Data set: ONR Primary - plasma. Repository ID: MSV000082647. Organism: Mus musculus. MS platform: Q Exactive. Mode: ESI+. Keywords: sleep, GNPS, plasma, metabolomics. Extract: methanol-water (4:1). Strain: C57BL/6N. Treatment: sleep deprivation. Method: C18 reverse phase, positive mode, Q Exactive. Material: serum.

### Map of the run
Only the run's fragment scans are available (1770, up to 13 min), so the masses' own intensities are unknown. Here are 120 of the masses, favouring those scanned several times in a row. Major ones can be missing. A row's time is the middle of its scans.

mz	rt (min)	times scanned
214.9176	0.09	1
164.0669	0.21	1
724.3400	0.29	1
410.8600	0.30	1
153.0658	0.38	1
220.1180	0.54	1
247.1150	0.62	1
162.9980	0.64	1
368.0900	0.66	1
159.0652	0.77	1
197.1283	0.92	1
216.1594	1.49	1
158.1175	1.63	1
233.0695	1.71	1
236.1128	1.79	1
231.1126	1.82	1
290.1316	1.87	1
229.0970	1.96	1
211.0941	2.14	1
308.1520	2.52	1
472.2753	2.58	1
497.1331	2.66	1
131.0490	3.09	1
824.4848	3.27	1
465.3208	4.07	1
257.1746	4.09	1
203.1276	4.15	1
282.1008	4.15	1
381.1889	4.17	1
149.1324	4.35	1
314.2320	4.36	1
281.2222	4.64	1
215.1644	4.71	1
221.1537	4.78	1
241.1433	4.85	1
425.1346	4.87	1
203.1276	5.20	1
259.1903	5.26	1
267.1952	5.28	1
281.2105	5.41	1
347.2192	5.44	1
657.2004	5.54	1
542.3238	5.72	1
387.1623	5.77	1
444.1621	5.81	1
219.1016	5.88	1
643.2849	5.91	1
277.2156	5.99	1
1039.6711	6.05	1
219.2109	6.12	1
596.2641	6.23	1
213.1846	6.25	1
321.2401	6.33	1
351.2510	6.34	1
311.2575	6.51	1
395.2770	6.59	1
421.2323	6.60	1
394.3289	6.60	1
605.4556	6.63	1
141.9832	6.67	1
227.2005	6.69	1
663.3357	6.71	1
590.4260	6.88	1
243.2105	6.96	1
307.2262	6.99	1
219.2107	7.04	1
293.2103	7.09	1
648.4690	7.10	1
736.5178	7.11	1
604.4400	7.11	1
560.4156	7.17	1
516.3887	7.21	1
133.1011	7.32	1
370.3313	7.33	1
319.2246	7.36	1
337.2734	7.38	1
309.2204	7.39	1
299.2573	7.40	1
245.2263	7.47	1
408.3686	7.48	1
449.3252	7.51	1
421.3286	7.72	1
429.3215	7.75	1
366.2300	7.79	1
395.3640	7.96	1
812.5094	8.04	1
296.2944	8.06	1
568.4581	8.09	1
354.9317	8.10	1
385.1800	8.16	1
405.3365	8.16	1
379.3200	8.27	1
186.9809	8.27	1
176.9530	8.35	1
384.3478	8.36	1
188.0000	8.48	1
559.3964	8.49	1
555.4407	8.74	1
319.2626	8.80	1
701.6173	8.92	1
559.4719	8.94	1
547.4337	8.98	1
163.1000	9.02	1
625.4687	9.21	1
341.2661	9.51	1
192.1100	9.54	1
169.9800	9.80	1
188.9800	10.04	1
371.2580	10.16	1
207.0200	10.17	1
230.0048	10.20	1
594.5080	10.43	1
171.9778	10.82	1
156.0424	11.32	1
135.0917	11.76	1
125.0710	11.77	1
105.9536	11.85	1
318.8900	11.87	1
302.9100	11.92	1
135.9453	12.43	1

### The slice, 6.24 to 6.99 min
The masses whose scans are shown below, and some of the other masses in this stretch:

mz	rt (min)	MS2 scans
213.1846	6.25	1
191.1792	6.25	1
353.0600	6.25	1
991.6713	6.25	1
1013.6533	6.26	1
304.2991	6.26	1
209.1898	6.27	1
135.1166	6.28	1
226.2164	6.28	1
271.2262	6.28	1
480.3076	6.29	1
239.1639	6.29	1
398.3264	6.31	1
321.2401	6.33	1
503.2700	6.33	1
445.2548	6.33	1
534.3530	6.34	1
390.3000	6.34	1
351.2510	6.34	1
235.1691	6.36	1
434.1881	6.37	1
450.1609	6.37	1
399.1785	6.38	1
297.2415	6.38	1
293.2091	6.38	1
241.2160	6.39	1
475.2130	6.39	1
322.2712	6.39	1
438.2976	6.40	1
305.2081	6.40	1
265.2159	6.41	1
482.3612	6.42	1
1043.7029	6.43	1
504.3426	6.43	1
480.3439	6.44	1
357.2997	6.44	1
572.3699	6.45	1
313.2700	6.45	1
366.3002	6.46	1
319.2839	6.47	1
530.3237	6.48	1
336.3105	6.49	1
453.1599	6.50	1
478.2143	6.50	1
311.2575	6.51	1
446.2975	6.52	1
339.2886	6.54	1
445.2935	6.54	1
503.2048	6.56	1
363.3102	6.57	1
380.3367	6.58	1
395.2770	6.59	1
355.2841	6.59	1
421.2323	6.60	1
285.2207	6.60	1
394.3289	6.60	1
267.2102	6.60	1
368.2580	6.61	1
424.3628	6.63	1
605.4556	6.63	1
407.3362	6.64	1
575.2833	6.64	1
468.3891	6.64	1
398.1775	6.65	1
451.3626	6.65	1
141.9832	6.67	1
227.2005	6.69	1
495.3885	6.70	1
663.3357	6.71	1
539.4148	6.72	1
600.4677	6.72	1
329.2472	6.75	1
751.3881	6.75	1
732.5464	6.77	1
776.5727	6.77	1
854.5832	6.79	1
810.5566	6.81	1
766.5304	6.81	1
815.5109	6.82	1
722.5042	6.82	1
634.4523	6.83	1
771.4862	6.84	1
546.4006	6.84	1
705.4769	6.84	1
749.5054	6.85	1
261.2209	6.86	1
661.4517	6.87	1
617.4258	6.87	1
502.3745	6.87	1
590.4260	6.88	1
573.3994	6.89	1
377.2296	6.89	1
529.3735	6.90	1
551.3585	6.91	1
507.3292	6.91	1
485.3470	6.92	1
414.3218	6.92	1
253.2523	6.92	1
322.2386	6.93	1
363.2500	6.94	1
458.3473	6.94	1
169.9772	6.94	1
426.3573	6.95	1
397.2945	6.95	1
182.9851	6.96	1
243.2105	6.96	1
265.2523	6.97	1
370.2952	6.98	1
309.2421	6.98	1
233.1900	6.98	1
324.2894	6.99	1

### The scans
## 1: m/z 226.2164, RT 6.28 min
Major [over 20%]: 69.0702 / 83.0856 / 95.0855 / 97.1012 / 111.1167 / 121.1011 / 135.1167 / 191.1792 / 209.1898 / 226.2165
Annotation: Level 3: related to FA 18:1 amide, with -C4H8 (-56.0626 Da). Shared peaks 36, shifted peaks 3. That gives C14H27NO ([M+H]+). Reads as C4H8 fewer (shorter chain).
Annotated peaks: 69.0702 C5H9+ (C9H19NO lost) | 83.0856 C6H11+ (C8H17NO lost) | 95.0855 C7H11+ (C7H17NO lost) | 97.1012 C7H13+ (C7H15NO lost) | 111.1167 C8H15+ (C6H13NO lost) | 121.1011 C9H13+ | 191.1792 C14H23+ (H2O + NH3 lost) | 209.1898 C14H25O+ (NH3 lost) | 226.2165 C14H28NO+ (precursor)

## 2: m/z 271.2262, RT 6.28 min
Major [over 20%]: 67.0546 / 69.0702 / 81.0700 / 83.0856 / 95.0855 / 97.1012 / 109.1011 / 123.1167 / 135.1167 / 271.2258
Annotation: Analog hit: FA 18:2;O | [M+H]+ | delta -26.0157 | -C2H2. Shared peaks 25, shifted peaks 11. Formula C16H30O3, [M+H]+. Likely change: C2H2 fewer. The link is tentative.
Annotated peaks: 67.0546 C5H7+ | 69.0702 C5H9+ | 81.0700 C6H9+ (C10H22O3 lost) | 83.0856 C6H11+ (C10H20O3 lost) | 95.0855 C7H11+ (C9H20O3 lost) | 97.1012 C7H13+ (C9H18O3 lost) | 109.1011 C8H13+ (C8H18O3 lost) | 123.1167 C9H15+ (C7H16O3 lost) | 135.1167 C10H15+ | 271.2258 C16H31O3+ (precursor)

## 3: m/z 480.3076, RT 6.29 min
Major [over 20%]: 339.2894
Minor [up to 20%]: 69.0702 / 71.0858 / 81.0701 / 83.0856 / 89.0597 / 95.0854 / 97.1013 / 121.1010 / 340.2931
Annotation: Lipid: LPE 18:1 (C23H46NO7P, [M+H]+).
Annotated peaks: 69.0702 C5H9+ | 71.0858 C5H11+ | 81.0701 C6H9+ | 83.0856 C6H11+ | 89.0597 C4H9O2+ | 95.0854 C7H11+ | 97.1013 C7H13+ | 121.1010 C9H13+ | 339.2894 C21H39O3+ (C2H8NO4P lost)

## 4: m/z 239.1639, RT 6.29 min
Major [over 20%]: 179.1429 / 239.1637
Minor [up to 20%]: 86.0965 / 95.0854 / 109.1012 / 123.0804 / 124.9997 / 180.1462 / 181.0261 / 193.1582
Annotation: Ion formula C14H23O3+; adduct and structure open. (p = 1.00).
Annotated peaks: 95.0854 C7H11+ (C7H12O3 lost) | 109.1012 C8H13+ (C6H10O3 lost) | 123.0804 C8H11O+ (C6H12O2 lost) | 179.1429 C12H19O+ (C2H4O2 lost) | 193.1582 C13H21O+ (CH2O2 lost) | 239.1637 C14H23O3+ (precursor)

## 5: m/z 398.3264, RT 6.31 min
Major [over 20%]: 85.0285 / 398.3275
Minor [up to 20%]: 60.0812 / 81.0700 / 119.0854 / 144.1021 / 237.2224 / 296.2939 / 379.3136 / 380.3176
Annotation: Fragments are those of a acylcarnitine. Mass fits CAR 16:1, C23H43NO4, as [M+H]+.
Annotated peaks: 60.0812 C3H10N+ | 81.0700 C6H9+ | 85.0285 C4H5O2+ | 119.0854 C9H11+ | 296.2939 C19H38NO+ (C4H6O3 lost) | 398.3275 C23H44NO4+ (precursor)

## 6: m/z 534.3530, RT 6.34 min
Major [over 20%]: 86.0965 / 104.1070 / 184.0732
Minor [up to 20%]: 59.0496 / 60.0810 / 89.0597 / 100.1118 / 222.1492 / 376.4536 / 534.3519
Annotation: LPC 19:2, C27H52NO7P, [M+H]+; lysophosphatidylcholine by its class-specific fragments.
Annotated peaks: 59.0496 C3H7O+ | 86.0965 C5H12N+ | 100.1118 C6H14N+ | 104.1070 C5H14NO+ | 184.0732 C5H15NO4P+ | 222.1492 C13H20NO2+ | 534.3519 C27H53NO7P+ (precursor)

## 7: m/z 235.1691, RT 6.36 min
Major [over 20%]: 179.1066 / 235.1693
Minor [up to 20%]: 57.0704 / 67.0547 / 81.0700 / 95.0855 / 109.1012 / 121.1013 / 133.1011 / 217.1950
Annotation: Ion formula C15H23O2+; adduct and structure open. May be an in-source fragment. (p = 1.00).
Annotated peaks: 57.0704 C4H9+ (C11H14O2 lost) | 67.0547 C5H7+ (C10H16O2 lost) | 81.0700 C6H9+ (C9H14O2 lost) | 95.0855 C7H11+ (C8H12O2 lost) | 109.1012 C8H13+ (C7H10O2 lost) | 121.1013 C9H13+ (C6H10O2 lost) | 133.1011 C10H13+ (C5H10O2 lost) | 179.1066 C11H15O2+ (C4H8 lost) | 235.1693 C15H23O2+ (precursor)

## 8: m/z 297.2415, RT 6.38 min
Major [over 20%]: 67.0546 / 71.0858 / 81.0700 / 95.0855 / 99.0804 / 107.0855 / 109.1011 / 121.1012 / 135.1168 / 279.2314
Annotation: Ion formula C18H33O3+; adduct and structure open. (p = 1.00).
Annotated peaks: 67.0546 C5H7+ | 71.0858 C5H11+ | 81.0700 C6H9+ | 95.0855 C7H11+ | 99.0804 C6H11O+ (C12H22O2 lost) | 107.0855 C8H11+ (C10H22O3 lost) | 109.1011 C8H13+ (C10H20O3 lost) | 121.1012 C9H13+ (C9H20O3 lost) | 135.1168 C10H15+ (C8H18O3 lost) | 279.2314 C18H31O2+ (H2O lost)

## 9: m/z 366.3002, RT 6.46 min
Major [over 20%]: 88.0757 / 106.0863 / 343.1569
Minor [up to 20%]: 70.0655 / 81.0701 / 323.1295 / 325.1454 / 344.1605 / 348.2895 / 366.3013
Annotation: Tentatively the lipid FA 18:3 amide of diethanolamine (C22H39NO3, [M+H]+). (p = 0.63).
Annotated peaks: 70.0655 C4H8N+ | 81.0701 C6H9+ | 88.0757 C4H10NO+ | 106.0863 C4H12NO2+ | 366.3013 C22H40NO3+ (precursor)

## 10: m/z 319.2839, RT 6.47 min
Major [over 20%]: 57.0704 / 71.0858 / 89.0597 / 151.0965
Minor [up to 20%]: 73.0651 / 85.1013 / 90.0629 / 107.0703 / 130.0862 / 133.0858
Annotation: Ion formula C18H39O4+; adduct and structure open. (p = 1.00). Class: Organooxygen compounds.
Annotated peaks: 57.0704 C4H9+ | 71.0858 C5H11+ | 85.1013 C6H13+ | 107.0703 C4H11O3+ | 151.0965 C6H15O4+ (C12H24 lost)

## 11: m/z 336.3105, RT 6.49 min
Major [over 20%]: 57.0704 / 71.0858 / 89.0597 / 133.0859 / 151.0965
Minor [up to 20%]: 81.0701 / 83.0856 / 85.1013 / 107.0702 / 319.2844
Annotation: Tentatively Triethylene Glycol Monododecyl Ether, CCCCCCCCCCCCOCCOCCOCCO or a related isomer (C18H38O4, [M+NH4]+). (p = 0.53).
Annotated peaks: 57.0704 C4H9+ | 71.0858 C5H11+ | 85.1013 C6H13+ | 107.0702 C4H11O3+ | 151.0965 C6H15O4+ (C12H27N lost) | 319.2844 C18H39O4+ (NH3 lost)

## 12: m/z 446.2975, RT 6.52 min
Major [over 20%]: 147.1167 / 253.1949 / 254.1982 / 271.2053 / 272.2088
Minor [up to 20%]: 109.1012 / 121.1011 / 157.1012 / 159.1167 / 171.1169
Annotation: Ion C27H41O5+, likely [M+H]+ of C27H40O5; structure open. The selected precursor is its M+1 isotope peak. (p = 0.86)

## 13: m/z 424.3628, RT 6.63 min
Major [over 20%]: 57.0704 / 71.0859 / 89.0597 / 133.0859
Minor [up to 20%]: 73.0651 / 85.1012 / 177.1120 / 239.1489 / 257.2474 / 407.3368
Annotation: Tentatively Laureth-5, CCCCCCCCCCCCOCCOCCOCCOCCOCCO or a related isomer (C22H46O6, [M+NH4]+). (p = 0.69). Class: Organooxygen compounds.
Annotated peaks: 57.0704 C4H9+ | 71.0859 C5H11+ | 73.0651 C4H9O+ | 85.1012 C6H13+ | 239.1489 C10H23O6+ (C12H27N lost) | 407.3368 C22H47O6+ (NH3 lost)

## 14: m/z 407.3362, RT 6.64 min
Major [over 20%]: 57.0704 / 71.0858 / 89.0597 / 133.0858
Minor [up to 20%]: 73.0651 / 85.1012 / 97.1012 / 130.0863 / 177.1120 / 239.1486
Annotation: Appears at about the same time as scan 13, and the two masses fit one molecule, C22H46O6, as [M+NH4]+ there and [M+H]+ here. The ion is then C22H47O6+.
Annotated peaks: 57.0704 C4H9+ | 71.0858 C5H11+ | 73.0651 C4H9O+ | 85.1012 C6H13+ | 239.1486 C10H23O6+ (C12H24 lost)

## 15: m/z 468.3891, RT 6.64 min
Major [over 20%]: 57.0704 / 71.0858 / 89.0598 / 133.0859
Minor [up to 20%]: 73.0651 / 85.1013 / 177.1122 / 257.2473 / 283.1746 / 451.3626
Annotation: Tentatively Hexaethylene glycol monododecyl ether, CCCCCCCCCCCCOCCOCCOCCOCCOCCOCCO or a related isomer (C24H50O7, [M+NH4]+). (p = 0.57).
Annotated peaks: 57.0704 C4H9+ | 71.0858 C5H11+ | 73.0651 C4H9O+ | 85.1013 C6H13+ | 257.2473 C16H33O2+ | 283.1746 C12H27O7+ (C12H27N lost) | 451.3626 C24H51O7+ (NH3 lost)

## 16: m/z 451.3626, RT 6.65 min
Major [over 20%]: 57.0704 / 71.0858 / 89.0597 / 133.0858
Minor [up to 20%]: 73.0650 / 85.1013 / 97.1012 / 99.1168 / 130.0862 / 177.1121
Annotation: Appears at about the same time as scan 15, and together they fit one molecule, C24H50O7, as [M+NH4]+ there and [M+H]+ here. That would make the ion C24H51O7+.
Annotated peaks: 57.0704 C4H9+ | 71.0858 C5H11+ | 73.0650 C4H9O+ | 85.1013 C6H13+

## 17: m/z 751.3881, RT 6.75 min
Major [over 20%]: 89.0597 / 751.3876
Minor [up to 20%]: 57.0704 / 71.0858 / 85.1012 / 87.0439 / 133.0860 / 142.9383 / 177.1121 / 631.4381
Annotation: By mass alone: 133.0860 C6H13O3+, 89.0597 C4H9O2+, 87.0439 C4H7O2+, 85.1012 C6H13+, 71.0858 C5H11+, 57.0704 C4H9+. Often a marker: 133.0860 (polyethylene glycol unit), 89.0597 (polyethylene glycol unit); isomers are possible. No formula scored well. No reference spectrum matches.

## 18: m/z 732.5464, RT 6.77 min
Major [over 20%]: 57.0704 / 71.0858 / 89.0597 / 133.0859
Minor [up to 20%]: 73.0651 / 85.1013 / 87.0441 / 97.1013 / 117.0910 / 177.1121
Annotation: Ion C36H78NO13+, likely [M+NH4]+ of C36H74O13; structure open. (p = 0.91). Class: Organooxygen compounds.
Candidates for C36H74O13 [M+NH4]+, with the chance of each: CCCCCCCCCCCCOCCOCCOCCOCCOCCOCCOCCOCCOCCOCCOCCOCCO: 0.46 | none of these: 0.54
Annotated peaks: 57.0704 C4H9+ | 71.0858 C5H11+ | 73.0651 C4H9O+ | 85.1013 C6H13+ | 87.0441 C4H7O2+ | 89.0597 C4H9O2+ | 117.0910 C6H13O2+ | 133.0859 C6H13O3+ | 177.1121 C8H17O4+

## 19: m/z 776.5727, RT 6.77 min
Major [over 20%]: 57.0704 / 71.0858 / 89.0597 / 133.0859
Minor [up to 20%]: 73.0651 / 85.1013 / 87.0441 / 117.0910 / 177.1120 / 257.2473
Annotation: Ion C38H82NO14+, likely [M+NH4]+ of C38H78O14; structure open. (p = 0.93). Class: Organooxygen compounds.
Candidates for C38H78O14 [M+NH4]+, with the chance of each: CCCCCCCCCCCCOCCOCCOCCOCCOCCOCCOCCOCCOCCOCCOCCOCCOCCO: 0.47 | none of these: 0.53
Annotated peaks: 57.0704 C4H9+ | 71.0858 C5H11+ | 73.0651 C4H9O+ | 85.1013 C6H13+ | 87.0441 C4H7O2+ | 89.0597 C4H9O2+ | 117.0910 C6H13O2+ | 133.0859 C6H13O3+ | 177.1120 C8H17O4+ | 257.2473 C16H33O2+

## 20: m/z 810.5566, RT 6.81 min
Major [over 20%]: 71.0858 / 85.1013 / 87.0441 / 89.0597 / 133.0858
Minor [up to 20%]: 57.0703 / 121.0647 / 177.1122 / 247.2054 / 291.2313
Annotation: Tentatively CCCCCCCCCc1ccc(OCCOCCOCCOCCOCCOCCOCCOCCOCCOCCOCCOCCOCCO)cc1 or a related isomer (C41H76O14, [M+NH4]+). (p = 0.52).
Candidates for C41H76O14 [M+NH4]+, with the chance of each: CCCCCCCCCc1ccc(OCCOCCOCCOCCOCCOCCOCCOCCOCCOCCOCCOCCOCCO)cc1: 0.23 | CCCCCCC(C)(C)c1ccc(OCCOCCOCCOCCOCCOCCOCCOCCOCCOCCOCCOCCOCCO)cc1: 0.05 | CCC(C)CCC(CC)c1ccc(OCCOCCOCCOCCOCCOCCOCCOCCOCCOCCOCCOCCOCCO)cc1: 0.05 | CCCCCC(C)(CC)c1ccc(OCCOCCOCCOCCOCCOCCOCCOCCOCCOCCOCCOCCOCCO)cc1: 0.03 | none of these: 0.64
Annotated peaks: 57.0703 C4H9+ | 71.0858 C5H11+ | 85.1013 C6H13+ | 87.0441 C4H7O2+ | 89.0597 C4H9O2+ | 121.0647 C8H9O+ | 133.0858 C6H13O3+ | 177.1122 C8H17O4+ | 247.2054 C17H27O+ | 291.2313 C19H31O2+

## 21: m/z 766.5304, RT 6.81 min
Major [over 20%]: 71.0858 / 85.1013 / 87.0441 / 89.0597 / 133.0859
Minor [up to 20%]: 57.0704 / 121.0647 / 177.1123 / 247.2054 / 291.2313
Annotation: Tentatively CCCCCCCCCc1ccc(OCCOCCOCCOCCOCCOCCOCCOCCOCCOCCOCCOCCO)cc1 or a related isomer (C39H72O13, [M+NH4]+). (p = 0.52).
Candidates for C39H72O13 [M+NH4]+, with the chance of each: CCCCCCCCCc1ccc(OCCOCCOCCOCCOCCOCCOCCOCCOCCOCCOCCOCCO)cc1: 0.33 | CCCCCCC(C)(C)c1ccc(OCCOCCOCCOCCOCCOCCOCCOCCOCCOCCOCCOCCO)cc1: 0.04 | none of these: 0.63
Annotated peaks: 57.0704 C4H9+ | 71.0858 C5H11+ | 85.1013 C6H13+ | 87.0441 C4H7O2+ | 89.0597 C4H9O2+ | 121.0647 C8H9O+ | 133.0859 C6H13O3+ | 177.1123 C8H17O4+ | 247.2054 C17H27O+ | 291.2313 C19H31O2+

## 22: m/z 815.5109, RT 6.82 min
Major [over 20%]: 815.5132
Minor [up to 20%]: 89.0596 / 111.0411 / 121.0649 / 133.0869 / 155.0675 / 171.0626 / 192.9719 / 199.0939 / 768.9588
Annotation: Comes out with scan 20, and together they fit one molecule, C41H76O14, as [M+NH4]+ there and [M+Na]+ here. So this ion is probably C41H76NaO14+.
Candidates for C41H76O14 [M+Na]+, with the chance of each: CCCCCCCCCc1ccc(OCCOCCOCCOCCOCCOCCOCCOCCOCCOCCOCCOCCOCCO)cc1: 0.26 | CCCCCCC(C)(C)c1ccc(OCCOCCOCCOCCOCCOCCOCCOCCOCCOCCOCCOCCOCCO)cc1: 0.08 | none of these: 0.66
Annotated peaks: 89.0596 C4H9O2+ | 111.0411 C4H8NaO2+ | 121.0649 C8H9O+ | 133.0869 C6H13O3+ | 155.0675 C6H12NaO3+ | 171.0626 C6H12NaO4+ | 199.0939 C8H16NaO4+ | 815.5132 C41H76NaO14+ (precursor)

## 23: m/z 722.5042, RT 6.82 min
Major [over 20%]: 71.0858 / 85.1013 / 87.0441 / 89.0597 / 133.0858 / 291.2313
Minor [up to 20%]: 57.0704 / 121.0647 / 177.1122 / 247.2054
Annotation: Tentatively CCCCCCCCCc1ccc(OCCOCCOCCOCCOCCOCCOCCOCCOCCOCCOCCO)cc1 or a related isomer (C37H68O12, [M+NH4]+). (p = 0.53). Class: Phenol ethers.
Candidates for C37H68O12 [M+NH4]+, with the chance of each: CCCCCCCCCc1ccc(OCCOCCOCCOCCOCCOCCOCCOCCOCCOCCOCCO)cc1: 0.37 | CCCCCCC(C)(C)c1ccc(OCCOCCOCCOCCOCCOCCOCCOCCOCCOCCOCCO)cc1: 0.11 | CCC(C)CCC(CC)c1ccc(OCCOCCOCCOCCOCCOCCOCCOCCOCCOCCOCCO)cc1: 0.06 | none of these: 0.46
Annotated peaks: 57.0704 C4H9+ | 71.0858 C5H11+ | 85.1013 C6H13+ | 87.0441 C4H7O2+ | 89.0597 C4H9O2+ | 121.0647 C8H9O+ | 133.0858 C6H13O3+ | 177.1122 C8H17O4+ | 247.2054 C17H27O+ | 291.2313 C19H31O2+

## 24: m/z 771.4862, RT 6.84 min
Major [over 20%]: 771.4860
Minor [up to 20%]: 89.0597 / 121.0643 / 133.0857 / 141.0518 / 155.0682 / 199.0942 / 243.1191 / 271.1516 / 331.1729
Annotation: Elutes with scan 21, and together they fit one molecule, C39H72O13, as [M+NH4]+ there and [M+Na]+ here. That would make the ion C39H72NaO13+.
Candidates for C39H72O13 [M+Na]+, with the chance of each: CCCCCCCCCc1ccc(OCCOCCOCCOCCOCCOCCOCCOCCOCCOCCOCCOCCO)cc1: 0.29 | none of these: 0.71
Annotated peaks: 89.0597 C4H9O2+ | 121.0643 C8H9O+ | 133.0857 C6H13O3+ | 141.0518 C5H10NaO3+ | 155.0682 C6H12NaO3+ | 199.0942 C8H16NaO4+ | 271.1516 C12H24NaO5+ | 331.1729 C14H28NaO7+ | 771.4860 C39H72NaO13+ (precursor)

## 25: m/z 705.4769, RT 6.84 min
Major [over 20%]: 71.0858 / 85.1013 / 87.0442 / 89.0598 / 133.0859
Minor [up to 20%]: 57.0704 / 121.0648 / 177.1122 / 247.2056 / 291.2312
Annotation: Comes out with scan 23, and the two masses fit one molecule, C37H68O12, as [M+NH4]+ there and [M+H]+ here. Tentatively CCCCCCCCCc1ccc(OCCOCCOCCOCCOCCOCCOCCOCCOCCOCCOCCO)cc1 or a related isomer (C37H68O12, [M+H]+). (p = 0.52).
Candidates for C37H68O12 [M+H]+, with the chance of each: CCCCCCCCCc1ccc(OCCOCCOCCOCCOCCOCCOCCOCCOCCOCCOCCO)cc1: 0.38 | CCCCCCC(C)(C)c1ccc(OCCOCCOCCOCCOCCOCCOCCOCCOCCOCCOCCO)cc1: 0.04 | CCC(C)CCC(CC)c1ccc(OCCOCCOCCOCCOCCOCCOCCOCCOCCOCCOCCO)cc1: 0.03 | none of these: 0.55
Annotated peaks: 57.0704 C4H9+ | 71.0858 C5H11+ | 85.1013 C6H13+ | 87.0442 C4H7O2+ | 89.0598 C4H9O2+ | 121.0648 C8H9O+ | 133.0859 C6H13O3+ | 177.1122 C8H17O4+ | 247.2056 C17H27O+ | 291.2312 C19H31O2+

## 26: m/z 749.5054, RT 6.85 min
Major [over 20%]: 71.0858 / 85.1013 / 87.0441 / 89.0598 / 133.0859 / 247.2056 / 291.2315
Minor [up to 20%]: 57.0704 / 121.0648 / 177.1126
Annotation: Comes out with scan 21, and the two masses fit one molecule, C39H72O13, as [M+NH4]+ there and [M+H]+ here. Tentatively CCCCCCCCCc1ccc(OCCOCCOCCOCCOCCOCCOCCOCCOCCOCCOCCOCCO)cc1 or a related isomer (C39H72O13, [M+H]+). (p = 0.52).
Candidates for C39H72O13 [M+H]+, with the chance of each: CCCCCCCCCc1ccc(OCCOCCOCCOCCOCCOCCOCCOCCOCCOCCOCCOCCO)cc1: 0.38 | none of these: 0.62
Annotated peaks: 57.0704 C4H9+ | 71.0858 C5H11+ | 85.1013 C6H13+ | 87.0441 C4H7O2+ | 89.0598 C4H9O2+ | 121.0648 C8H9O+ | 133.0859 C6H13O3+ | 177.1126 C8H17O4+ | 247.2056 C17H27O+ | 291.2315 C19H31O2+

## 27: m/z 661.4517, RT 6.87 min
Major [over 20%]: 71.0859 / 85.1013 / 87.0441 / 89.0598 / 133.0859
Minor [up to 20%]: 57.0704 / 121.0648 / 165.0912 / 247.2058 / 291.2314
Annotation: Tentatively CCCCCCCCCc1ccc(OCCOCCOCCOCCOCCOCCOCCOCCOCCOCCO)cc1 or a related isomer (C35H64O11, [M+H]+). (p = 0.52).
Candidates for C35H64O11 [M+H]+, with the chance of each: CCCCCCCCCc1ccc(OCCOCCOCCOCCOCCOCCOCCOCCOCCOCCO)cc1: 0.41 | CCCCCCCCCc1ccccc1OCCOCCOCCOCCOCCOCCOCCOCCOCCOCCO: 0.04 | none of these: 0.55
Annotated peaks: 57.0704 C4H9+ | 71.0859 C5H11+ | 85.1013 C6H13+ | 87.0441 C4H7O2+ | 89.0598 C4H9O2+ | 121.0648 C8H9O+ | 133.0859 C6H13O3+ | 165.0912 C10H13O2+ | 247.2058 C17H27O+ | 291.2314 C19H31O2+

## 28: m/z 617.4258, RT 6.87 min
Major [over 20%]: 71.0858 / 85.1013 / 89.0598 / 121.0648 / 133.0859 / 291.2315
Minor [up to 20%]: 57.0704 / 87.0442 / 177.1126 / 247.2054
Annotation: Likely Nonoxynol-9, CCCCCCCCCc1ccc(OCCOCCOCCOCCOCCOCCOCCOCCOCCO)cc1 (C33H60O10, [M+H]+). (p = 0.75).
Candidates for C33H60O10 [M+H]+, with the chance of each: Nonoxynol-9, CCCCCCCCCc1ccc(OCCOCCOCCOCCOCCOCCOCCOCCOCCO)cc1: 0.75 | CCC(C)CC(C)(CC)c1ccc(OCCOCCOCCOCCOCCOCCOCCOCCOCCO)cc1: 0.04 | none of these: 0.21
Annotated peaks: 57.0704 C4H9+ | 71.0858 C5H11+ | 85.1013 C6H13+ | 87.0442 C4H7O2+ | 89.0598 C4H9O2+ | 121.0648 C8H9O+ | 133.0859 C6H13O3+ | 177.1126 C8H17O4+ | 247.2054 C17H27O+ | 291.2315 C19H31O2+

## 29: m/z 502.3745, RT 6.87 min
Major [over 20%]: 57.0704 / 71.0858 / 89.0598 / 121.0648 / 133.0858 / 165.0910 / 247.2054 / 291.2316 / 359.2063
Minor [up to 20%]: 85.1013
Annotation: Ion C27H52NO7+, likely [M+NH4]+ of C27H48O7; structure open. (p = 0.99).
Candidates for C27H48O7 [M+NH4]+, with the chance of each: CCCCCCC(C)(C)c1ccc(OCCOCCOCCOCCOCCOCCO)cc1: 0.21 | CCCCCCCCCc1ccc(OCCOCCOCCOCCOCCOCCO)cc1: 0.14 | none of these: 0.65
Annotated peaks: 57.0704 C4H9+ | 71.0858 C5H11+ | 85.1013 C6H13+ | 121.0648 C8H9O+ | 165.0910 C10H13O2+ | 247.2054 C17H27O+ | 359.2063 C18H31O7+ (C9H21N lost)

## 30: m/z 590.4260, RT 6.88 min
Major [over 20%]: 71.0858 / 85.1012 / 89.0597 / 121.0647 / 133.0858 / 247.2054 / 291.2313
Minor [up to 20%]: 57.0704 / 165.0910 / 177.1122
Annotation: Tentatively CCCCCCCCCc1ccc(OCCOCCOCCOCCOCCOCCOCCOCCO)cc1 or a related isomer (C31H56O9, [M+NH4]+). (p = 0.52). Class: Phenol ethers.
Candidates for C31H56O9 [M+NH4]+, with the chance of each: CCCCCCCCCc1ccc(OCCOCCOCCOCCOCCOCCOCCOCCO)cc1: 0.30 | CCCCCCC(C)(C)c1ccc(OCCOCCOCCOCCOCCOCCOCCOCCO)cc1: 0.20 | none of these: 0.50
Annotated peaks: 57.0704 C4H9+ | 71.0858 C5H11+ | 85.1012 C6H13+ | 121.0647 C8H9O+ | 165.0910 C10H13O2+ | 247.2054 C17H27O+ | 291.2313 C19H31O2+

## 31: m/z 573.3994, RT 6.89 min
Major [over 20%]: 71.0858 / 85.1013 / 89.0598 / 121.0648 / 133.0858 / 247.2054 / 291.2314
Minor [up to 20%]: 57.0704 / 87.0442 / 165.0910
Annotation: Appears at about the same time as scan 30, and the two masses fit one molecule, C31H56O9, as [M+NH4]+ there and [M+H]+ here. Tentatively CCCCCCCCCc1ccc(OCCOCCOCCOCCOCCOCCOCCOCCO)cc1 or a related isomer (C31H56O9, [M+H]+). (p = 0.53).
Candidates for C31H56O9 [M+H]+, with the chance of each: CCCCCCCCCc1ccc(OCCOCCOCCOCCOCCOCCOCCOCCO)cc1: 0.36 | CCCCCCC(C)(C)c1ccc(OCCOCCOCCOCCOCCOCCOCCOCCO)cc1: 0.04 | CCCCC(CCCC)c1ccc(OCCOCCOCCOCCOCCOCCOCCOCCO)cc1: 0.03 | none of these: 0.57
Annotated peaks: 57.0704 C4H9+ | 71.0858 C5H11+ | 85.1013 C6H13+ | 87.0442 C4H7O2+ | 121.0648 C8H9O+ | 165.0910 C10H13O2+ | 247.2054 C17H27O+ | 291.2314 C19H31O2+

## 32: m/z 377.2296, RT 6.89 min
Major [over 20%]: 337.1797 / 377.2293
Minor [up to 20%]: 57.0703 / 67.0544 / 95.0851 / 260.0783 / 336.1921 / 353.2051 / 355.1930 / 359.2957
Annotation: Ion formula C20H34NaO5+; adduct and structure open. This ion alone may not settle the call.

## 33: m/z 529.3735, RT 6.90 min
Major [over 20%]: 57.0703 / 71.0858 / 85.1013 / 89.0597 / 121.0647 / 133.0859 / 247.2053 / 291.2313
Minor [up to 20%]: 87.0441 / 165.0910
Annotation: Ion C29H53O8+, likely [M+H]+ of C29H52O8; structure open. (p = 0.98). Class: Phenol ethers.
Candidates for C29H52O8 [M+H]+, with the chance of each: CCCCCCCCCc1ccc(OCCOCCOCCOCCOCCOCCOCCO)cc1: 0.43 | CCCCCCC(C)(C)c1ccc(OCCOCCOCCOCCOCCOCCOCCO)cc1: 0.05 | CCCCCCCCCc1ccccc1OCCOCCOCCOCCOCCOCCOCCO: 0.03 | none of these: 0.49
Annotated peaks: 57.0703 C4H9+ | 71.0858 C5H11+ | 85.1013 C6H13+ | 87.0441 C4H7O2+ | 121.0647 C8H9O+ | 165.0910 C10H13O2+ | 247.2053 C17H27O+ | 291.2313 C19H31O2+

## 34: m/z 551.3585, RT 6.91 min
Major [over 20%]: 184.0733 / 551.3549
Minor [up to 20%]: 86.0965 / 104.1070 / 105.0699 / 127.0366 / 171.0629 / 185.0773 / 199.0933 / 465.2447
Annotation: By mass alone: 105.0699 C8H9+, 104.1070 C5H14NO+, 86.0965 C5H12N+. No formula scored well. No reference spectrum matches.

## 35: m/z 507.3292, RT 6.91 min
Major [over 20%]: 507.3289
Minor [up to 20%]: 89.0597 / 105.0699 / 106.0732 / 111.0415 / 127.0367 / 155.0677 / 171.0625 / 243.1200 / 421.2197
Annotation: Comes out with scan 29, and together they fit one molecule, C27H48O7, as [M+NH4]+ there and [M+Na]+ here. Tentatively CCCCCCCCCc1ccc(OCCOCCOCCOCCOCCOCCO)cc1 or a related isomer (C27H48O7, [M+Na]+). This ion alone may not settle the call. (p = 0.50).
Annotated peaks: 105.0699 C8H9+ | 111.0415 C4H8NaO2+ | 127.0367 C4H8NaO3+ | 155.0677 C6H12NaO3+ | 171.0625 C6H12NaO4+ | 243.1200 C10H20NaO5+ | 421.2197 C21H34NaO7+ (C6H14 lost) | 507.3289 C27H48NaO7+ (precursor)

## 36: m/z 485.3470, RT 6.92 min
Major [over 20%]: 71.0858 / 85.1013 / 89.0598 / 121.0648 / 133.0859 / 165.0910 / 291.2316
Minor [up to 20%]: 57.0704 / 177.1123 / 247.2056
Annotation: Comes out with scan 35, and together they fit one molecule, C27H48O7, as [M+Na]+ there and [M+H]+ here. Tentatively CCCCCCCCCc1ccc(OCCOCCOCCOCCOCCOCCO)cc1 or a related isomer (C27H48O7, [M+H]+). (p = 0.53). Class: Phenol ethers.
Candidates for C27H48O7 [M+H]+, with the chance of each: CCCCCCCCCc1ccc(OCCOCCOCCOCCOCCOCCO)cc1: 0.32 | CCCCCCC(C)(C)c1ccc(OCCOCCOCCOCCOCCOCCO)cc1: 0.12 | CCC(C)CCC(CC)c1ccc(OCCOCCOCCOCCOCCOCCO)cc1: 0.04 | none of these: 0.52
Annotated peaks: 57.0704 C4H9+ | 71.0858 C5H11+ | 85.1013 C6H13+ | 121.0648 C8H9O+ | 165.0910 C10H13O2+ | 247.2056 C17H27O+ | 291.2316 C19H31O2+ (C8H18O5 lost)

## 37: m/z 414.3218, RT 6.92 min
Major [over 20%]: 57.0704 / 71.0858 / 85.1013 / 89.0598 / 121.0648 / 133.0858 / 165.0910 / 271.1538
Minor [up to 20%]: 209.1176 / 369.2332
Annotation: Tentatively nonoxynol 4, CCCCCCCCCc1ccc(OCCOCCOCCOCCO)cc1 or a related isomer (C23H40O5, [M+NH4]+). (p = 0.51).
Annotated peaks: 57.0704 C4H9+ | 71.0858 C5H11+ | 85.1013 C6H13+ | 121.0648 C8H9O+ | 165.0910 C10H13O2+ | 209.1176 C12H17O3+ | 271.1538 C14H23O5+ (C9H21N lost)

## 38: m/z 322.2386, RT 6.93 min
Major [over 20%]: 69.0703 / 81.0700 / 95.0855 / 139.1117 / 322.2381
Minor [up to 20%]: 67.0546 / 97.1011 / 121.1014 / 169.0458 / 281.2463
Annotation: Formula candidates: C19H32NO3+, score 0.76. Top candidate: [M+H]+ of C19H31NO3. Under C19H32NO3+: fragment formulas: 139.1117 C9H15O+, 121.1014 C9H13+, 97.1011 C7H13+, 95.0855 C7H11+, 81.0700 C6H9+, 69.0703 C5H9+, 67.0546 C5H7+. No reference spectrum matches.

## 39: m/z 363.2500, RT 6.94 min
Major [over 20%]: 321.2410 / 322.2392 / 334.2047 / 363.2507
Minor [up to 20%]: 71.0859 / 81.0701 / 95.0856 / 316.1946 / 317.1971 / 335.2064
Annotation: Tentative composition C20H36NaO4+. This ion alone may not settle the call.

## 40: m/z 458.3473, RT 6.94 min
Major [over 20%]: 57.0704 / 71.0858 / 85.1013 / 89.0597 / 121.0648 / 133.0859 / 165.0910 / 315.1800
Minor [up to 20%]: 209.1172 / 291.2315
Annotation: Ion C25H48NO6+, likely [M+NH4]+ of C25H44O6; structure open. (p = 0.98).
Candidates for C25H44O6 [M+NH4]+, with the chance of each: CCCCCCC(C)(C)c1ccc(OCCOCCOCCOCCOCCO)cc1: 0.28 | CCCCCCCCCc1ccc(OCCOCCOCCOCCOCCO)cc1: 0.14 | none of these: 0.58
Annotated peaks: 57.0704 C4H9+ | 71.0858 C5H11+ | 85.1013 C6H13+ | 121.0648 C8H9O+ | 165.0910 C10H13O2+ | 209.1172 C12H17O3+ | 315.1800 C16H27O6+ (C9H21N lost)

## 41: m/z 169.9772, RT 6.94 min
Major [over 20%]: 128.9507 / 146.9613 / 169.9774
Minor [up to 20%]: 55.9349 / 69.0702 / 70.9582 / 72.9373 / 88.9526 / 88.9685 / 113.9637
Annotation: Likely inorganic or metal-containing ion. (p = 0.80)

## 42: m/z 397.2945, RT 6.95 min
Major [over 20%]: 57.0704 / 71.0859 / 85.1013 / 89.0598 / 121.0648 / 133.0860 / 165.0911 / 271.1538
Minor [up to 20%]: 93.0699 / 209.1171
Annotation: Comes out with scan 37, and the two masses fit one molecule, C23H40O5, as [M+NH4]+ there and [M+H]+ here. The ion is then C23H41O5+.
Candidates for C23H40O5 [M+H]+, with the chance of each: CCCCCCC(C)(C)c1ccc(OCCOCCOCCOCCO)cc1: 0.17 | nonoxynol 4, CCCCCCCCCc1ccc(OCCOCCOCCOCCO)cc1: 0.15 | none of these: 0.68
Annotated peaks: 57.0704 C4H9+ | 71.0859 C5H11+ | 85.1013 C6H13+ | 93.0699 C7H9+ | 121.0648 C8H9O+ | 165.0911 C10H13O2+ | 209.1171 C12H17O3+ (C11H24O2 lost) | 271.1538 C14H23O5+ (C9H18 lost)

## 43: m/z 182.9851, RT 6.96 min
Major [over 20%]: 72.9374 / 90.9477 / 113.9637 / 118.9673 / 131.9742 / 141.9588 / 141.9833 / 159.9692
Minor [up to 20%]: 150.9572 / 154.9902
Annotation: Likely inorganic or metal-containing ion. (p = 0.80)

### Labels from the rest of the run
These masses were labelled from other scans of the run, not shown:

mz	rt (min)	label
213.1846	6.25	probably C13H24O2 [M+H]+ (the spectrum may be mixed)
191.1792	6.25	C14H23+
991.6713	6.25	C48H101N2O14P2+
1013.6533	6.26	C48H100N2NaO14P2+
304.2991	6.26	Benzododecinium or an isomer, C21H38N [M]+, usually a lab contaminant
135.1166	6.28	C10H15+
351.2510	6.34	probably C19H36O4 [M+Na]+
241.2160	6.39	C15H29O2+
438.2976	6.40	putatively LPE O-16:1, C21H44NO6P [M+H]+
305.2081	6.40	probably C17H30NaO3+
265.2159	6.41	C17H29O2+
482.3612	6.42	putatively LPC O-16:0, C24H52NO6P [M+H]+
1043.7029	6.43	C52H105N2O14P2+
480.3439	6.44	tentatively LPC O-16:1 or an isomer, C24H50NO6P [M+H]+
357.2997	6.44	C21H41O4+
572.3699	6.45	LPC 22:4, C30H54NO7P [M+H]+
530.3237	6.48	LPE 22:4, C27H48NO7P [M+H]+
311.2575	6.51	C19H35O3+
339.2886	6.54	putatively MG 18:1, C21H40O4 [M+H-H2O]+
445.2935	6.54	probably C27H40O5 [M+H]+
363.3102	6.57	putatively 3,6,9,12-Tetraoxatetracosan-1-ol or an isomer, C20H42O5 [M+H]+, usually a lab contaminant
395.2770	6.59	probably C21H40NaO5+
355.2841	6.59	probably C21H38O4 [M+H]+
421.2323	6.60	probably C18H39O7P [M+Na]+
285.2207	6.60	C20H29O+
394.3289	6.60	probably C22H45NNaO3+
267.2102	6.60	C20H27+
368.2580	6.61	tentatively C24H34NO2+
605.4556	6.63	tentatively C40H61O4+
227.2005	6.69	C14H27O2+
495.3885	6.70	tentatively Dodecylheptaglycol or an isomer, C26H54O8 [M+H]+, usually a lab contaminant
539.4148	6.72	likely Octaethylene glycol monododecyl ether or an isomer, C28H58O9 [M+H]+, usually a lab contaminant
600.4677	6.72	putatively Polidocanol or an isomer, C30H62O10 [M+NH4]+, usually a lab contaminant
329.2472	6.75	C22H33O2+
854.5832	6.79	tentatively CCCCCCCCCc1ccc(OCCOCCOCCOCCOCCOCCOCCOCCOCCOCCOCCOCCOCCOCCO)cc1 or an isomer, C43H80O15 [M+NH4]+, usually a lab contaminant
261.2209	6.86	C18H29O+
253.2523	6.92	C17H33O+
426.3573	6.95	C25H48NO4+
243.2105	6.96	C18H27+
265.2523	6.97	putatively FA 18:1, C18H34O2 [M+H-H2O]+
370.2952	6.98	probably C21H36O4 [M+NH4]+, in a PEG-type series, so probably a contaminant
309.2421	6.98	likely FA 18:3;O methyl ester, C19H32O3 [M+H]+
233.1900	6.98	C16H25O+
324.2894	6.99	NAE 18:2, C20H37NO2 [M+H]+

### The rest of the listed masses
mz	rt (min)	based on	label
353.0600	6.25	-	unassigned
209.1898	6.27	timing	probably [M+H-NH3]+ of the molecule that gives 226.2164 (C14H27NO)
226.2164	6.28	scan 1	probably C14H27NO [M+H]+
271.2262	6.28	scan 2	probably C16H30O3 [M+H]+
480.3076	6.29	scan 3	LPE 18:1, C23H46NO7P [M+H]+
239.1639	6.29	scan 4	C14H23O3+
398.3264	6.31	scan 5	CAR 16:1, C23H43NO4 [M+H]+
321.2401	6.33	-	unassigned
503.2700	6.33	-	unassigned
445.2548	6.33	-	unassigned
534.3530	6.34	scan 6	LPC 19:2, C27H52NO7P [M+H]+
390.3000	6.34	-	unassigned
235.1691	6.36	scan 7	C15H23O2+
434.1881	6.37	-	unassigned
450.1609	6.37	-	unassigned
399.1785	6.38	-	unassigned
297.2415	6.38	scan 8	C18H33O3+
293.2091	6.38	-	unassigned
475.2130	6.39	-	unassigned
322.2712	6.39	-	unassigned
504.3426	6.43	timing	probably [M+Na]+ of the molecule that gives 482.3612 (putatively LPC O-16:0)
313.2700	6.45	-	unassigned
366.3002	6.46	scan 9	tentatively FA 18:3 amide of diethanolamine, C22H39NO3 [M+H]+, usually a lab contaminant
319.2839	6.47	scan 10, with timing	probably [M+H]+ of the molecule that gives 336.3105 (tentatively Triethylene Glycol Monododecyl Ether or an isomer), usually a lab contaminant
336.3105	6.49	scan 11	tentatively Triethylene Glycol Monododecyl Ether or an isomer, C18H38O4 [M+NH4]+, usually a lab contaminant
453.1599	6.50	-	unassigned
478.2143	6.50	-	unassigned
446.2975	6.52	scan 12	perhaps an isotope peak of C27H41O5+
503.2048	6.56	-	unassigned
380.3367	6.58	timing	probably [M+NH4]+ of the molecule that gives 363.3102 (putatively 3,6,9,12-Tetraoxatetracosan-1-ol or an isomer), usually a lab contaminant
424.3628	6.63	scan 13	tentatively Laureth-5 or an isomer, C22H46O6 [M+NH4]+, usually a lab contaminant
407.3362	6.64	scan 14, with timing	probably [M+H]+ of the molecule that gives 424.3628 (tentatively Laureth-5 or an isomer), usually a lab contaminant
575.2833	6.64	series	probably a PEG-type polymer or detergent, one of a series with steps of C2H4O
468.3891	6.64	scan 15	tentatively Hexaethylene glycol monododecyl ether or an isomer, C24H50O7 [M+NH4]+, usually a lab contaminant
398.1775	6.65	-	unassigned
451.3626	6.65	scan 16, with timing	probably [M+H]+ of the molecule that gives 468.3891 (tentatively Hexaethylene glycol monododecyl ether or an isomer), usually a lab contaminant
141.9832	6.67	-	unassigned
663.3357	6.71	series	probably a PEG-type polymer or detergent, one of a series with steps of C2H4O
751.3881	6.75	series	probably a PEG-type polymer or detergent, one of a series with steps of C2H4O
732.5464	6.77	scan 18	probably C36H74O13 [M+NH4]+, in a PEG-type series, so probably a contaminant
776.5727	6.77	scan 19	probably C38H78O14 [M+NH4]+, in a PEG-type series, so probably a contaminant
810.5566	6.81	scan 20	tentatively CCCCCCCCCc1ccc(OCCOCCOCCOCCOCCOCCOCCOCCOCCOCCOCCOCCOCCO)cc1 or an isomer, C41H76O14 [M+NH4]+, usually a lab contaminant
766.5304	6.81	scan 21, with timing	probably [M+NH4]+ of the molecule that gives 749.5054 (C39H72O13), usually a lab contaminant
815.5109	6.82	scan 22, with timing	probably [M+Na]+ of the molecule that gives 810.5566 (C41H76O14), usually a lab contaminant
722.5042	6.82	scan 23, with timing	probably [M+NH4]+ of the molecule that gives 705.4769 (C37H68O12), usually a lab contaminant
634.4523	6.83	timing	probably [M+NH4]+ of the molecule that gives 617.4258 (likely Nonoxynol-9), usually a lab contaminant
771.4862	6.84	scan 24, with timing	probably [M+Na]+ of the molecule that gives 749.5054 (C39H72O13), usually a lab contaminant
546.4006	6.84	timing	probably [M+NH4]+ of the molecule that gives 529.3735 (C29H52O8), in a PEG-type series, so probably a contaminant
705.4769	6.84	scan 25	tentatively CCCCCCCCCc1ccc(OCCOCCOCCOCCOCCOCCOCCOCCOCCOCCOCCO)cc1 or an isomer, C37H68O12 [M+H]+, usually a lab contaminant
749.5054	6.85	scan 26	tentatively CCCCCCCCCc1ccc(OCCOCCOCCOCCOCCOCCOCCOCCOCCOCCOCCOCCO)cc1 or an isomer, C39H72O13 [M+H]+, usually a lab contaminant
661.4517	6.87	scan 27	tentatively CCCCCCCCCc1ccc(OCCOCCOCCOCCOCCOCCOCCOCCOCCOCCO)cc1 or an isomer, C35H64O11 [M+H]+, usually a lab contaminant
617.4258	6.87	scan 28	likely Nonoxynol-9, C33H60O10 [M+H]+, usually a lab contaminant
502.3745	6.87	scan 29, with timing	probably [M+NH4]+ of the molecule that gives 485.3470 (tentatively CCCCCCCCCc1ccc(OCCOCCOCCOCCOCCOCCO)cc1 or an isomer), usually a lab contaminant
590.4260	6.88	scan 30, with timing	probably [M+NH4]+ of the molecule that gives 573.3994 (tentatively CCCCCCCCCc1ccc(OCCOCCOCCOCCOCCOCCOCCOCCO)cc1 or an isomer), usually a lab contaminant
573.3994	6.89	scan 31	tentatively CCCCCCCCCc1ccc(OCCOCCOCCOCCOCCOCCOCCOCCO)cc1 or an isomer, C31H56O9 [M+H]+, usually a lab contaminant
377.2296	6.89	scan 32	probably C20H34NaO5+
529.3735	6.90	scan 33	probably C29H52O8 [M+H]+, in a PEG-type series, so probably a contaminant
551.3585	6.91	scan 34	unassigned
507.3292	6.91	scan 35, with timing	probably [M+Na]+ of the molecule that gives 485.3470 (tentatively CCCCCCCCCc1ccc(OCCOCCOCCOCCOCCOCCO)cc1 or an isomer), usually a lab contaminant
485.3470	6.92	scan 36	tentatively CCCCCCCCCc1ccc(OCCOCCOCCOCCOCCOCCO)cc1 or an isomer, C27H48O7 [M+H]+, usually a lab contaminant
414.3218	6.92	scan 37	tentatively nonoxynol 4 or an isomer, C23H40O5 [M+NH4]+, usually a lab contaminant
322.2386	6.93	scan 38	unassigned
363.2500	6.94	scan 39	tentatively C20H36NaO4+
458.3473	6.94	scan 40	probably C25H44O6 [M+NH4]+, in a PEG-type series, so probably a contaminant
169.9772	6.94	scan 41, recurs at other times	probably an inorganic or metal-containing ion (perhaps background, or a peak's tail)
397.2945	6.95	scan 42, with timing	probably [M+H]+ of the molecule that gives 414.3218 (tentatively nonoxynol 4 or an isomer), usually a lab contaminant
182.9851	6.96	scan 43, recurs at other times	probably an inorganic or metal-containing ion (perhaps background, or a peak's tail)

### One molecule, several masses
- At 6.28 min, 2 masses probably come from one molecule, C14H27NO: 226.2164 [M+H]+ and 209.1898 [M+H-NH3]+.
- At 6.42 min, 2 masses probably come from one molecule, putatively LPC O-16:0 (C24H52NO6P): 482.3612 [M+H]+ and 504.3426 [M+Na]+.
- At 6.49 min, 2 masses probably come from one molecule, tentatively Triethylene Glycol Monododecyl Ether or an isomer (C18H38O4), usually a lab contaminant: 336.3105 [M+NH4]+ and 319.2839 [M+H]+.
- At 6.57 min, 2 masses probably come from one molecule, putatively 3,6,9,12-Tetraoxatetracosan-1-ol or an isomer (C20H42O5), usually a lab contaminant: 363.3102 [M+H]+ and 380.3367 [M+NH4]+.
- At 6.63 min, 2 masses probably come from one molecule, tentatively Laureth-5 or an isomer (C22H46O6), usually a lab contaminant: 424.3628 [M+NH4]+ and 407.3362 [M+H]+.
- At 6.64 min, 2 masses probably come from one molecule, tentatively Hexaethylene glycol monododecyl ether or an isomer (C24H50O7), usually a lab contaminant: 468.3891 [M+NH4]+ and 451.3626 [M+H]+.
- At 6.81 min, 2 masses probably come from one molecule, tentatively CCCCCCCCCc1ccc(OCCOCCOCCOCCOCCOCCOCCOCCOCCOCCOCCOCCOCCO)cc1 or an isomer (C41H76O14), usually a lab contaminant: 810.5566 [M+NH4]+ and 815.5109 [M+Na]+.
- At 6.84 min, 2 masses probably come from one molecule, tentatively CCCCCCCCCc1ccc(OCCOCCOCCOCCOCCOCCOCCOCCOCCOCCOCCO)cc1 or an isomer (C37H68O12), usually a lab contaminant: 705.4769 [M+H]+ and 722.5042 [M+NH4]+.
- At 6.85 min, 3 masses probably come from one molecule, tentatively CCCCCCCCCc1ccc(OCCOCCOCCOCCOCCOCCOCCOCCOCCOCCOCCOCCO)cc1 or an isomer (C39H72O13), usually a lab contaminant: 749.5054 [M+H]+, 771.4862 [M+Na]+ and 766.5304 [M+NH4]+.
- At 6.87 min, 2 masses probably come from one molecule, likely Nonoxynol-9 (C33H60O10), usually a lab contaminant: 617.4258 [M+H]+ and 634.4523 [M+NH4]+.
- At 6.89 min, 2 masses probably come from one molecule, tentatively CCCCCCCCCc1ccc(OCCOCCOCCOCCOCCOCCOCCOCCO)cc1 or an isomer (C31H56O9), usually a lab contaminant: 573.3994 [M+H]+ and 590.4260 [M+NH4]+.
- At 6.90 min, 2 masses probably come from one molecule, C29H52O8, in a PEG-type series, so probably a contaminant: 529.3735 [M+H]+ and 546.4006 [M+NH4]+.
- At 6.92 min, 3 masses probably come from one molecule, tentatively CCCCCCCCCc1ccc(OCCOCCOCCOCCOCCOCCO)cc1 or an isomer (C27H48O7), usually a lab contaminant: 485.3470 [M+H]+, 507.3292 [M+Na]+ and 502.3745 [M+NH4]+.
- At 6.92 min, 2 masses probably come from one molecule, tentatively nonoxynol 4 or an isomer (C23H40O5), usually a lab contaminant: 414.3218 [M+NH4]+ and 397.2945 [M+H]+.